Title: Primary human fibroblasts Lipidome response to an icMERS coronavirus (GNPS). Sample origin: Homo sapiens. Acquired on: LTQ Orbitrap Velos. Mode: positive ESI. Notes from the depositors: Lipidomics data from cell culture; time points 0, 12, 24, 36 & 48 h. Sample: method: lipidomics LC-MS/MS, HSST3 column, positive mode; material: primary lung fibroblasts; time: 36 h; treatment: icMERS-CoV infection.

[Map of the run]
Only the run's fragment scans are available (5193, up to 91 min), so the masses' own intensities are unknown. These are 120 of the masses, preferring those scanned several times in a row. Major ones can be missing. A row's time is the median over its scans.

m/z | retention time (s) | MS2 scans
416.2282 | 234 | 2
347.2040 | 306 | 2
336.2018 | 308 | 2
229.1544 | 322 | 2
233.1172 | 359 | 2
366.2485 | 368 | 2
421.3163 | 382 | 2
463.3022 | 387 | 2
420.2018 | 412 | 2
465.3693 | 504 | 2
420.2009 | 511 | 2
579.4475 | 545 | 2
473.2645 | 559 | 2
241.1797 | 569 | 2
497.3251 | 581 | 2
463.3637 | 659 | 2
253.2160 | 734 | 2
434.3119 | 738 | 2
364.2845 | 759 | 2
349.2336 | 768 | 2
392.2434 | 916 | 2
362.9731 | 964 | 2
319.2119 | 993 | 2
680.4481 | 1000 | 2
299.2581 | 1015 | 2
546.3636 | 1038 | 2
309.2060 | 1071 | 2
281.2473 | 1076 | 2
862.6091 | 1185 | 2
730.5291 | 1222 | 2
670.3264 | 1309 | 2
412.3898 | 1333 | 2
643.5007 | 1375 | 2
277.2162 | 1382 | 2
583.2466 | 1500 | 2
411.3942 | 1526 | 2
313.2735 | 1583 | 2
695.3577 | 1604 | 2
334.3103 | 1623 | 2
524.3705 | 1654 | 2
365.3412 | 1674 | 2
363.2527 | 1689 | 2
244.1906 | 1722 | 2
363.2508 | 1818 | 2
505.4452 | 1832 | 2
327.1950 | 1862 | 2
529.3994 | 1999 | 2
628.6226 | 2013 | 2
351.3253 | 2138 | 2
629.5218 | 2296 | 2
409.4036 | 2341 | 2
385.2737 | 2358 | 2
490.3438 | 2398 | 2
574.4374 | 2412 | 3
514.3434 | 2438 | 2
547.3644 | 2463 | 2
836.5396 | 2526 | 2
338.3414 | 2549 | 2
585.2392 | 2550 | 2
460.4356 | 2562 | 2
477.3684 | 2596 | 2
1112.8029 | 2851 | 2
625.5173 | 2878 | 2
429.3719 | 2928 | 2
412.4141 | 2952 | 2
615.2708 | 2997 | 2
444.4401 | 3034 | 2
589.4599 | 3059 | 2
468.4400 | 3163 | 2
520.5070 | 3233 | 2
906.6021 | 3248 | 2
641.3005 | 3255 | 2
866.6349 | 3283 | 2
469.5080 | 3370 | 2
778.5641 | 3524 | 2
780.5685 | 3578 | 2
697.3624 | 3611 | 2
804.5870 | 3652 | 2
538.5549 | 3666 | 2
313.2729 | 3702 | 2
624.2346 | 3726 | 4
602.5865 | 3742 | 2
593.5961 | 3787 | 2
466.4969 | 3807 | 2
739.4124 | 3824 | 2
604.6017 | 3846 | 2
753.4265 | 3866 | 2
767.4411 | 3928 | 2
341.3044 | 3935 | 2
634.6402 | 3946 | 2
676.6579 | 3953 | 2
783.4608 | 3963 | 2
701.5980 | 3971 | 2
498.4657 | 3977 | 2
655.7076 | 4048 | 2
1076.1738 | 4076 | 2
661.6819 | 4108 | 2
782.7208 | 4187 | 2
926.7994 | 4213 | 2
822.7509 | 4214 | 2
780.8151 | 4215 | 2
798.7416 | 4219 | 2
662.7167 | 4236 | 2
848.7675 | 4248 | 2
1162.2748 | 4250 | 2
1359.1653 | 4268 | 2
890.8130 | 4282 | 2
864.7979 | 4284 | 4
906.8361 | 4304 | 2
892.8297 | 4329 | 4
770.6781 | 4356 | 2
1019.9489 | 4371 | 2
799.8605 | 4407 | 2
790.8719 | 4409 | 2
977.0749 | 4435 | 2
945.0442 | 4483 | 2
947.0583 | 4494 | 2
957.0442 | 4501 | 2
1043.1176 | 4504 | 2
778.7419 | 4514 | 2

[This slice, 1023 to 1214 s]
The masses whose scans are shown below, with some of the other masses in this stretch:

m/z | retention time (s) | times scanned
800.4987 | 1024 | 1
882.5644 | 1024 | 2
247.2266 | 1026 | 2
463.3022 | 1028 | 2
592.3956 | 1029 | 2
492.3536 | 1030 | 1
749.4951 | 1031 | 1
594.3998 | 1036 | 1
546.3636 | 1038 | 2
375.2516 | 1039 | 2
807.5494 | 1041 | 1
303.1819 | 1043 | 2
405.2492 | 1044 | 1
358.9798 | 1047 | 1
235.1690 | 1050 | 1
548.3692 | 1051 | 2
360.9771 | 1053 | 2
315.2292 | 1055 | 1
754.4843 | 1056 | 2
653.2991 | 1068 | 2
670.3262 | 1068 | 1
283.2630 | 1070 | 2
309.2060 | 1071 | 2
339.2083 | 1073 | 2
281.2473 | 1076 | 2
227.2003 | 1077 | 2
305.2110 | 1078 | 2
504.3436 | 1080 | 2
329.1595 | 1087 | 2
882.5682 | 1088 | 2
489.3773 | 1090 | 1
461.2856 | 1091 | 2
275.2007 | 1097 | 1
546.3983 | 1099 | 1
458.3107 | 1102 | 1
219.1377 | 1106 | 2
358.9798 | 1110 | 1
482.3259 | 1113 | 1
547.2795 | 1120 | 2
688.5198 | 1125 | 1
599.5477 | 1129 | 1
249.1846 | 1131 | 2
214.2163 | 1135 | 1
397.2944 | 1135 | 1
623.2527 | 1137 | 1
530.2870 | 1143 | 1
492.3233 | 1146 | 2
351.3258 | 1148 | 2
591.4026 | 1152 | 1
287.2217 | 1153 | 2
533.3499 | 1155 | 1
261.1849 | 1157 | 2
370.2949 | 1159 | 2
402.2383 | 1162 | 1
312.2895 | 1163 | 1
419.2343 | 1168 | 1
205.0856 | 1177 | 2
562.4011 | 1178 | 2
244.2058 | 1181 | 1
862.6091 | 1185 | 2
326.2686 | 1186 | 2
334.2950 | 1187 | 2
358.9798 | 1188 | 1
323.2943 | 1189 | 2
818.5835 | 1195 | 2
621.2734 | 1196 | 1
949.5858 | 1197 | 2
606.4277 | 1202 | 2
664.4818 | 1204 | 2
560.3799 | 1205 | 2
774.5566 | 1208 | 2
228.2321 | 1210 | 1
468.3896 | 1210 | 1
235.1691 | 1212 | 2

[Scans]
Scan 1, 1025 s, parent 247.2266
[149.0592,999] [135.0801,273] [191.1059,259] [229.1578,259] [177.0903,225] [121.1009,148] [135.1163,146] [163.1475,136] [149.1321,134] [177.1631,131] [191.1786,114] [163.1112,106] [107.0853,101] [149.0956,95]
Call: No confident formula. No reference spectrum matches.

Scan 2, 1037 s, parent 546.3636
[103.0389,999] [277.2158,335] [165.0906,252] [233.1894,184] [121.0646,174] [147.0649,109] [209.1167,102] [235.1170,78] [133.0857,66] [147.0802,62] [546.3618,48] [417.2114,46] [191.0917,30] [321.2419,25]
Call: C28H52NO9+; most likely C28H48O9 as [M+NH4]+. No structure assigned. (p = 0.99). Likely class: Benzene and substituted derivatives.
Chance of each structure for C28H48O9 [M+NH4]+:
- 21% CC(C)(C)CC(C)(C)c1ccc(OCCOCCOCCOCCOCCOCCOCC(=O)O)cc1 (in silico)
- 79% not listed
Peak formulas, by exact mass:
- 103.0389 = C4H7O3+
- 121.0646 = C8H9O+
- 133.0857 = C6H13O3+
- 147.0649 = C6H11O4+
- 147.0802 = C10H11O+
- 165.0906 = C10H13O2+
- 209.1167 = C12H17O3+
- 233.1894 = C16H25O+
- 235.1170 = C10H19O6+
- 277.2158 = C18H29O2+
- 417.2114 = C20H33O9+ loss of C8H19N
- 546.3618 = precursor

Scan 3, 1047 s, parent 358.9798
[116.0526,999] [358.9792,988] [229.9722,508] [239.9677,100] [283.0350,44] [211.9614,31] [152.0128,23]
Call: Reads as aluminium adduct ion (AlC15H8O7S+). (p = 0.62)

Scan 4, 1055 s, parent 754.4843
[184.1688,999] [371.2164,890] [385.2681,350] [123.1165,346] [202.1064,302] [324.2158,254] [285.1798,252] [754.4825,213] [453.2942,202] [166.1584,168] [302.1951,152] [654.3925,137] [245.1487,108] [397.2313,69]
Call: Best ion formula, uncertain: C39H68N3O11+. (p = 0.59).
Peak formulas, by exact mass:
- 123.1165 = C9H15+
- 166.1584 = C11H20N+
- 184.1688 = C11H22NO+
- 202.1064 = C9H16NO4+
- 245.1487 = C11H21N2O4+
- 285.1798 = C14H25N2O4+
- 302.1951 = C15H28NO5+
- 324.2158 = C18H30NO4+
- 371.2164 = C18H31N2O6+
- 385.2681 = C20H37N2O5+
- 397.2313 = C20H33N2O6+
- 453.2942 = C24H41N2O6+
- 654.3925 = C33H56N3O10+ loss of C6H12O
- 754.4825 = precursor

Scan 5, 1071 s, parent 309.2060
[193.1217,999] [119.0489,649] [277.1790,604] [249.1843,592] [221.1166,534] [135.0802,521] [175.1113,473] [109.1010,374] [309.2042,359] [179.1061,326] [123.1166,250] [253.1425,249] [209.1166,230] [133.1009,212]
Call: Composition C18H29O4+; not identified further. (p = 0.93).
Peak formulas, by exact mass:
- 109.1010 = C8H13+
- 119.0489 = C8H7O+ loss of C10H22O3
- 123.1166 = C9H15+ loss of C9H14O4
- 133.1009 = C10H13+ loss of C8H16O4
- 135.0802 = C9H11O+ loss of C9H18O3
- 175.1113 = C12H15O+ loss of C6H14O3
- 179.1061 = C11H15O2+ loss of C7H14O2
- 193.1217 = C12H17O2+ loss of C6H12O2
- 209.1166 = C12H17O3+ loss of C6H12O
- 221.1166 = C13H17O3+ loss of C5H12O
- 249.1843 = C16H25O2+ loss of C2H4O2
- 253.1425 = C14H21O4+ loss of C4H8
- 277.1790 = C17H25O3+ loss of CH4O
- 309.2042 = precursor

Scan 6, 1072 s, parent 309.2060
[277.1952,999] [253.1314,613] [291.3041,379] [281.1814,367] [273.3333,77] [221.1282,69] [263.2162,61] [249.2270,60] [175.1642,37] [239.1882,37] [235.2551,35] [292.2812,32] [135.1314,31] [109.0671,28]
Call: Composition C18H29O4+; not identified further. This scan alone may not settle the call. Some main peaks are unassigned, so the spectrum may be mixed.

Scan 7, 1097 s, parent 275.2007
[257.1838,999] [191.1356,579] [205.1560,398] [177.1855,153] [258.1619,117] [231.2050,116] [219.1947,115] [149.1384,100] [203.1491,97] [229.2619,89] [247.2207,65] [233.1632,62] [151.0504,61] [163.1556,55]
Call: No confident formula. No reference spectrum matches.

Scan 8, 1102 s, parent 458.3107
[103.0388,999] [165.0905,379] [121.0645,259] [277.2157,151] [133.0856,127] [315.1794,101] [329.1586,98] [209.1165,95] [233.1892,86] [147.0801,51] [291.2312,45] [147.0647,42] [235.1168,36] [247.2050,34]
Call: C24H44NO7+; most likely C24H40O7 as [M+NH4]+. No structure assigned. (p = 0.89). Likely class: Benzene and substituted derivatives.
Chance of each structure for C24H40O7 [M+NH4]+:
- 20% CCCCCC(C)(C)c1ccc(OCCOCCOCCOCCOCC(=O)O)cc1
- 16% CC(C)(C)CC(C)(C)c1ccc(OCCOCCOCCOCCOCC(=O)O)cc1 (in silico)
- 64% not listed
Peak formulas, by exact mass:
- 103.0388 = C4H7O3+
- 121.0645 = C8H9O+
- 147.0647 = C6H11O4+
- 147.0801 = C10H11O+
- 165.0905 = C10H13O2+
- 209.1165 = C12H17O3+
- 233.1892 = C16H25O+
- 277.2157 = C18H29O2+ loss of C6H15NO5
- 291.2312 = C19H31O2+ loss of C5H13NO5
- 315.1794 = C16H27O6+ loss of C8H17NO
- 329.1586 = C16H25O7+ loss of C8H19N

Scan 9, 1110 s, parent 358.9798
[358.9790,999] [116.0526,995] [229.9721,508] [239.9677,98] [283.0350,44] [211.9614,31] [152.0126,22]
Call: Reads as aluminium adduct ion (AlC15H8O7S+). (p = 0.62)

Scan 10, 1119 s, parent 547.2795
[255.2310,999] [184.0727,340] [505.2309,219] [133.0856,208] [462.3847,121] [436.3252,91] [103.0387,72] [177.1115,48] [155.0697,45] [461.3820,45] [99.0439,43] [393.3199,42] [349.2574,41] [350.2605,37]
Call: Mass differences fit C3H6 to 505.2309. Fragments with one fitting formula: 103.0387 C4H7O3+. No confident formula. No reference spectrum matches.

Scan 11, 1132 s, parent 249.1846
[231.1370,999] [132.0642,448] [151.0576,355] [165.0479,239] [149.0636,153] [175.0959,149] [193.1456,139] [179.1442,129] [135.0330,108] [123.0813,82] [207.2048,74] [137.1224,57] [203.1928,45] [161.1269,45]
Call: Composition C16H25O2+; not identified further. This scan alone may not settle the call. Some main peaks are unassigned, so the spectrum may be mixed.

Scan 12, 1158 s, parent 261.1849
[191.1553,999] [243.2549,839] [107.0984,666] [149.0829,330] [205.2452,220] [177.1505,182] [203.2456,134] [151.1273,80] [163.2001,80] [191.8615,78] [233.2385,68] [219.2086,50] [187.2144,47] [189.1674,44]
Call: Composition C17H25O2+; not identified further. This scan alone may not settle the call. Some main peaks are unassigned, so the spectrum may be mixed.

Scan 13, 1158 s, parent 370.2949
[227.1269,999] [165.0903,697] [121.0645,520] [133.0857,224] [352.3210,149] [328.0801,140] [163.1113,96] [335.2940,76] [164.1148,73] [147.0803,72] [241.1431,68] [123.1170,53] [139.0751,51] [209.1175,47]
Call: C21H40NO4+; most likely C21H36O4 as [M+NH4]+. No structure assigned. (p = 0.86).
Peak formulas, by exact mass:
- 121.0645 = C8H9O+
- 123.1170 = C9H15+
- 139.0751 = C8H11O2+
- 147.0803 = C10H11O+
- 163.1113 = C11H15O+
- 165.0903 = C10H13O2+
- 227.1269 = C12H19O4+ loss of C9H21N
- 241.1431 = C13H21O4+ loss of C8H19N

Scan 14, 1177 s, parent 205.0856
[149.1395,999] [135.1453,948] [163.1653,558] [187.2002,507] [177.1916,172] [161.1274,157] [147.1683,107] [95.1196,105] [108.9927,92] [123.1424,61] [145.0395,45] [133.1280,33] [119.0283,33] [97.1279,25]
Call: Composition C12H13O3+; not identified further. This scan alone may not settle the call. Some main peaks are unassigned, so the spectrum may be mixed.

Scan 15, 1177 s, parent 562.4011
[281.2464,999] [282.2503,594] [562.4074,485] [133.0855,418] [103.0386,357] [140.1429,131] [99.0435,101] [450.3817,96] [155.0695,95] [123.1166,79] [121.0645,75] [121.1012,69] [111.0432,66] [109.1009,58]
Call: Fragments with one fitting formula: 140.1429 C9H18N+, 123.1166 C9H15+, 121.1012 C9H13+, 109.1009 C8H13+, 103.0386 C4H7O3+. No confident formula. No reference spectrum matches.

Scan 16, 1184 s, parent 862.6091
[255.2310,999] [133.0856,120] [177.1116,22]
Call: [M+NH4]+ of C42H84O16; a weak lead is CCCCCCCCCCCCCC(=O)OCCOCCOCCOCCOCCOCCOCCOCCOCCOCCOCCOCCOCCOCCO or something close to it. (p = 0.52). Likely class: Fatty Acyls.
Chance of each structure for C42H84O16 [M+NH4]+:
- 48% CCCCCCCCCCCCCC(=O)OCCOCCOCCOCCOCCOCCOCCOCCOCCOCCOCCOCCOCCOCCO
- 52% not listed
Peak formulas, by exact mass:
- 133.0856 = C6H13O3+
- 255.2310 = C16H31O2+

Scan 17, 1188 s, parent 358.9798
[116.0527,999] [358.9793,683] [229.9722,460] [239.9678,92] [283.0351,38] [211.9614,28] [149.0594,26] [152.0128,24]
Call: Reads as aluminium adduct ion (AlC15H8O7S+). (p = 0.62)

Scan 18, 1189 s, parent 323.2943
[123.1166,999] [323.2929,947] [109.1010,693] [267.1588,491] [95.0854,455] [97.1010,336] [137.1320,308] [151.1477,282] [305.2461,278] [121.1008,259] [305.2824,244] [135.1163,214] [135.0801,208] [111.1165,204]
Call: Best ion formula, uncertain: C21H39O2+. (p = 0.79).
Peak formulas, by exact mass:
- 95.0854 = C7H11+
- 97.1010 = C7H13+
- 109.1010 = C8H13+
- 111.1165 = C8H15+
- 121.1008 = C9H13+
- 123.1166 = C9H15+
- 135.0801 = C9H11O+
- 135.1163 = C10H15+ loss of C11H24O2
- 137.1320 = C10H17+ loss of C11H22O2
- 151.1477 = C11H19+ loss of C10H20O2
- 305.2824 = C21H37O+ loss of H2O
- 323.2929 = precursor

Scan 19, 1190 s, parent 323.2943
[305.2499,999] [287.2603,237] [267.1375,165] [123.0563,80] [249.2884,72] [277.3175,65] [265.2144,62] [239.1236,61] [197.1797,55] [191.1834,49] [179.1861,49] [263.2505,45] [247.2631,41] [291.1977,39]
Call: Best ion formula, uncertain: C21H39O2+. This scan alone may not settle the call. Some main peaks are unassigned, so the spectrum may be mixed.

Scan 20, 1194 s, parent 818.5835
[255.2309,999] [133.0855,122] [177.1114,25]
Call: [M+NH4]+ of C40H80O15; a weak lead is CCCCCCCCCCCCCC(=O)OCCOCCOCCOCCOCCOCCOCCOCCOCCOCCOCCOCCOCCO or something close to it. (p = 0.52). Likely class: Fatty Acyls.
Chance of each structure for C40H80O15 [M+NH4]+:
- 45% CCCCCCCCCCCCCC(=O)OCCOCCOCCOCCOCCOCCOCCOCCOCCOCCOCCOCCOCCO
- 55% not listed
Peak formulas, by exact mass:
- 133.0855 = C6H13O3+
- 255.2309 = C16H31O2+

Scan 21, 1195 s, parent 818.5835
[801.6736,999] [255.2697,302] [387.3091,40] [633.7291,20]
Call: Composition C40H84NO15+; not identified further. This scan alone may not settle the call. Some main peaks are unassigned, so the spectrum may be mixed.

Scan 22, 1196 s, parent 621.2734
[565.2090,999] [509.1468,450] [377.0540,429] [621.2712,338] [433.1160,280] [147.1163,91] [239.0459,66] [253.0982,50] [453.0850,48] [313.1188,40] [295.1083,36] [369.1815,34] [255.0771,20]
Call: Mass differences fit C4H8 to 565.2090. Fragments with one fitting formula: 147.1163 C11H15+. No confident formula. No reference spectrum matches.

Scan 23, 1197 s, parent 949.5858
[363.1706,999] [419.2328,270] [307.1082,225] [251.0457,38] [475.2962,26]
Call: Best ion formula, uncertain: C56H87O8P2+. (p = 0.68)

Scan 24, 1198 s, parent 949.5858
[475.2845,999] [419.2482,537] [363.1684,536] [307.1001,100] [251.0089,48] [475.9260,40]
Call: Best ion formula, uncertain: C56H87O8P2+. This scan alone may not settle the call. (p = 0.74).
Chance of each structure for C28H43O4P [2M+H]+:
- 29% bis(2,4-ditert-butylphenyl) hydrogen phosphate, CC(C)(C)c1ccc(OP(=O)(O)Oc2ccc(C(C)(C)C)cc2C(C)(C)C)c(C(C)(C)C)c1
- 3% bis(2,6-ditert-butylphenyl) hydrogen phosphate, CC(C)(C)c1cccc(C(C)(C)C)c1OP(=O)(O)Oc1c(C(C)(C)C)cccc1C(C)(C)C
- 68% not listed

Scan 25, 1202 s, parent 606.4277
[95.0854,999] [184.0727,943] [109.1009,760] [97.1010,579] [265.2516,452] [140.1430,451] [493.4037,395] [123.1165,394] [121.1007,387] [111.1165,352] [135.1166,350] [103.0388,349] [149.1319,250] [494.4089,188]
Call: Fragments with one fitting formula: 149.1319 C11H17+, 140.1430 C9H18N+, 135.1166 C10H15+, 123.1165 C9H15+, 121.1007 C9H13+, 111.1165 C8H15+, 109.1009 C8H13+, 103.0388 C4H7O3+, 97.1010 C7H13+, 95.0854 C7H11+. Ranked ion formulas (unconfirmed): C35H61NO5P+, score 0.09. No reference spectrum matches.

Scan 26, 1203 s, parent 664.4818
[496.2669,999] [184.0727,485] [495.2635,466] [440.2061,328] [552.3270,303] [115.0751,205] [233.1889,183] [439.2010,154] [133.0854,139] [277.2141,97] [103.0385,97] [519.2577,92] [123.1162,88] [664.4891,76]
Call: Fragments with one fitting formula: 123.1162 C9H15+, 103.0385 C4H7O3+. No confident formula. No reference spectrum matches.

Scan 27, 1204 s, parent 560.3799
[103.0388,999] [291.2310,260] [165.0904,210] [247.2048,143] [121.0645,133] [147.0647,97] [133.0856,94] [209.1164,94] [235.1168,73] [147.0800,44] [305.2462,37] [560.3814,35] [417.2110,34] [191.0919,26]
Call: [M+NH4]+ of C29H50O9; a weak lead is CCCCCCCCCc1ccc(OCCOCCOCCOCCOCCOCCOCC(=O)O)cc1 or something close to it. (p = 0.50).
Chance of each structure for C29H50O9 [M+NH4]+:
- 10% CCCCCCCCCc1ccc(OCCOCCOCCOCCOCCOCCOCC(=O)O)cc1
- 6% CCC(C)CCC(CC)c1ccc(OCCOCCOCCOCCOCCOCCOCC(=O)O)cc1
- 84% not listed
Peak formulas, by exact mass:
- 103.0388 = C4H7O3+
- 121.0645 = C8H9O+
- 133.0856 = C6H13O3+
- 147.0647 = C6H11O4+
- 147.0800 = C10H11O+
- 165.0904 = C10H13O2+
- 209.1164 = C12H17O3+
- 235.1168 = C10H19O6+
- 247.2048 = C17H27O+
- 291.2310 = C19H31O2+
- 560.3814 = precursor

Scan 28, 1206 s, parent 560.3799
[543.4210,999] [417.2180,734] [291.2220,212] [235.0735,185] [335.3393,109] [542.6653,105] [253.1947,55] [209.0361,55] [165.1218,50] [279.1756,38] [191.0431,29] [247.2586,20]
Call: Best ion formula, uncertain: C29H54NO9+. This scan alone may not settle the call. Some main peaks are unassigned, so the spectrum may be mixed.

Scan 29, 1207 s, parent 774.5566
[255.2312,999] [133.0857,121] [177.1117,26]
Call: [M+NH4]+ of C38H76O14; a weak lead is CCCCCCCCCCCCCC(=O)OCCOCCOCCOCCOCCOCCOCCOCCOCCOCCOCCOCCO or something close to it. (p = 0.51).
Chance of each structure for C38H76O14 [M+NH4]+:
- 33% CCCCCCCCCCCCCC(=O)OCCOCCOCCOCCOCCOCCOCCOCCOCCOCCOCCOCCO
- 67% not listed
Peak formulas, by exact mass:
- 133.0857 = C6H13O3+
- 255.2312 = C16H31O2+

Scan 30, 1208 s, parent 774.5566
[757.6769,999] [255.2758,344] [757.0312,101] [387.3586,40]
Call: Composition C38H80NO14+; not identified further. This scan alone may not settle the call. Some main peaks are unassigned, so the spectrum may be mixed.

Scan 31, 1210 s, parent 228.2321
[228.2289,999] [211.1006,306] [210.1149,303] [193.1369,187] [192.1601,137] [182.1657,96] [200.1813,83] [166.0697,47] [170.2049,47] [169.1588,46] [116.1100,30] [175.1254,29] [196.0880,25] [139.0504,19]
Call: Mass differences fit C3H9N to 169.1588. No confident formula. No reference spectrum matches.

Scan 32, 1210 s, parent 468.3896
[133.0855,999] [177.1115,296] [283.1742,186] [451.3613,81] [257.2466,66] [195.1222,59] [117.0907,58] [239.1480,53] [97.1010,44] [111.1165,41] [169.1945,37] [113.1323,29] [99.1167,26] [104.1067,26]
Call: [M+NH4]+ of C24H50O7; a weak lead is Hexaethylene glycol monododecyl ether, CCCCCCCCCCCCOCCOCCOCCOCCOCCOCCO or something close to it. (p = 0.52). Likely class: Organooxygen compounds.
Chance of each structure for C24H50O7 [M+NH4]+:
- 34% Hexaethylene glycol monododecyl ether, CCCCCCCCCCCCOCCOCCOCCOCCOCCOCCO
- 66% not listed
Peak formulas, by exact mass:
- 97.1010 = C7H13+
- 111.1165 = C8H15+
- 117.0907 = C6H13O2+
- 195.1222 = C8H19O5+
- 239.1480 = C10H23O6+
- 257.2466 = C16H33O2+
- 283.1742 = C12H27O7+ loss of C12H27N
- 451.3613 = C24H51O7+ loss of NH3

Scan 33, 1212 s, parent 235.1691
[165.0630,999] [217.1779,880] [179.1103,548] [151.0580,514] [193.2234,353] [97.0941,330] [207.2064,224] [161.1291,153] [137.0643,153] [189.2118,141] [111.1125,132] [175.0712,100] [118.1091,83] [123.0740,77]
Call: Composition C15H23O2+; not identified further. This scan alone may not settle the call. Some main peaks are unassigned, so the spectrum may be mixed.

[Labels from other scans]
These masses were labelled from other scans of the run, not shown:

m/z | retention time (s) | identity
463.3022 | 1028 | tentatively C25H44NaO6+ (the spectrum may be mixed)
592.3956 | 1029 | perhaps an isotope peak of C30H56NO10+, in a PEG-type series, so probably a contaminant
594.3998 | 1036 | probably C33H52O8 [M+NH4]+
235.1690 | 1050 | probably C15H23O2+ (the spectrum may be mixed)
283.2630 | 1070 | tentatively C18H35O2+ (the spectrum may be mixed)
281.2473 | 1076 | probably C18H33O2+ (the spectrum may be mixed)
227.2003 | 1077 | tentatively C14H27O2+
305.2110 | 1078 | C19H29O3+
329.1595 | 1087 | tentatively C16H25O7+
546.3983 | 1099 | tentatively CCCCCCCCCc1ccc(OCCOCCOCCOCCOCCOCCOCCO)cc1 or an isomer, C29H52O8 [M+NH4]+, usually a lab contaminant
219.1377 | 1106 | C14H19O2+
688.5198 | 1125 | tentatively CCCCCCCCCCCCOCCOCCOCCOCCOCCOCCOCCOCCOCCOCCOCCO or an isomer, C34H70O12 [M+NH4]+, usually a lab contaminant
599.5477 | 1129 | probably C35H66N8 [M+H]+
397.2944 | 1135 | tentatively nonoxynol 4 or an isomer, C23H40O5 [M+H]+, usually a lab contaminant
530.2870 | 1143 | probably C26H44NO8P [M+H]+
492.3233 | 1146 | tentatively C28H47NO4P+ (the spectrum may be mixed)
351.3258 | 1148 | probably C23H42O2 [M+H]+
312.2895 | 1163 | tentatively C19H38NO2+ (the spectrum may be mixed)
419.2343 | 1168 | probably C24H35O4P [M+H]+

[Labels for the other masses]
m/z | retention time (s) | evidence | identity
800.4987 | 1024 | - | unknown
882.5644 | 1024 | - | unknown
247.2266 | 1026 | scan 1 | unknown
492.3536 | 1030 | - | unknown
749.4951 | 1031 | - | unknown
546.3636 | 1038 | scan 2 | probably C28H48O9 [M+NH4]+, in a PEG-type series, so probably a contaminant
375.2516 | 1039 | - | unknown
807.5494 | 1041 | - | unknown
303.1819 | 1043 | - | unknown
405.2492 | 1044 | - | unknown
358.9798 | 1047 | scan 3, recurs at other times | probably an aluminium adduct ion (perhaps background, or a peak's tail)
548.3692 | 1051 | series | probably a PEG-type polymer or detergent, in a series 44.026 Da apart in neutral mass
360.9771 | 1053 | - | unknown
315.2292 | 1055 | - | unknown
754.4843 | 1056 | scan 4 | tentatively C39H68N3O11+
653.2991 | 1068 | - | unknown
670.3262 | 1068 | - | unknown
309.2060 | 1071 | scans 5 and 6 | C18H29O4+
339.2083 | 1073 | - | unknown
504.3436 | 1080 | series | probably a PEG-type polymer or detergent, in a series 44.026 Da apart in neutral mass
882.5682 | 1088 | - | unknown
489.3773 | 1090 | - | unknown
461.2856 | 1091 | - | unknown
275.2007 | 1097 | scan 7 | unknown
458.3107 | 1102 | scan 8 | probably C24H40O7 [M+NH4]+
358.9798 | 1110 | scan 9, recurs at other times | probably an aluminium adduct ion (perhaps background, or a peak's tail)
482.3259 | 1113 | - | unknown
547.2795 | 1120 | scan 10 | unknown
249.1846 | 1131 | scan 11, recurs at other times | probably C16H25O2+ (the spectrum may be mixed) (perhaps background, or a peak's tail)
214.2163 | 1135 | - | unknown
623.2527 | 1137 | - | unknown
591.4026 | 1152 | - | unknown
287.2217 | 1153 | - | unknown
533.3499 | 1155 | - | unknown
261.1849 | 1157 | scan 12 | probably C17H25O2+ (the spectrum may be mixed)
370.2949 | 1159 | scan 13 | probably C21H36O4 [M+NH4]+
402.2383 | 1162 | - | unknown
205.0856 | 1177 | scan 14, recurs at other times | probably C12H13O3+ (the spectrum may be mixed) (perhaps background, or a peak's tail)
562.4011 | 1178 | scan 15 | unknown
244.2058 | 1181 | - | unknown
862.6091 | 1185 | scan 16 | tentatively CCCCCCCCCCCCCC(=O)OCCOCCOCCOCCOCCOCCOCCOCCOCCOCCOCCOCCOCCOCCO or an isomer, C42H84O16 [M+NH4]+, usually a lab contaminant
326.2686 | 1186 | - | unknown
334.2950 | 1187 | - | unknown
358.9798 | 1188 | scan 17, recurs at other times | probably an aluminium adduct ion (perhaps background, or a peak's tail)
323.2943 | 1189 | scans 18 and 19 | tentatively C21H39O2+
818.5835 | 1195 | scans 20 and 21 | tentatively CCCCCCCCCCCCCC(=O)OCCOCCOCCOCCOCCOCCOCCOCCOCCOCCOCCOCCOCCO or an isomer, C40H80O15 [M+NH4]+, usually a lab contaminant
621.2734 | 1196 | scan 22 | unknown
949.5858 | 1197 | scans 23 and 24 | tentatively C56H87O8P2+
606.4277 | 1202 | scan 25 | unknown
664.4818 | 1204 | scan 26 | unknown
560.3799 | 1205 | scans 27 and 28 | tentatively CCCCCCCCCc1ccc(OCCOCCOCCOCCOCCOCCOCC(=O)O)cc1 or an isomer, C29H50O9 [M+NH4]+, usually a lab contaminant
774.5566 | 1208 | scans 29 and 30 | tentatively CCCCCCCCCCCCCC(=O)OCCOCCOCCOCCOCCOCCOCCOCCOCCOCCOCCOCCO or an isomer, C38H76O14 [M+NH4]+, usually a lab contaminant
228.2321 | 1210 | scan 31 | unknown
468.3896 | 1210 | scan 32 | tentatively Hexaethylene glycol monododecyl ether or an isomer, C24H50O7 [M+NH4]+, usually a lab contaminant
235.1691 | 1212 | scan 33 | probably C15H23O2+ (the spectrum may be mixed)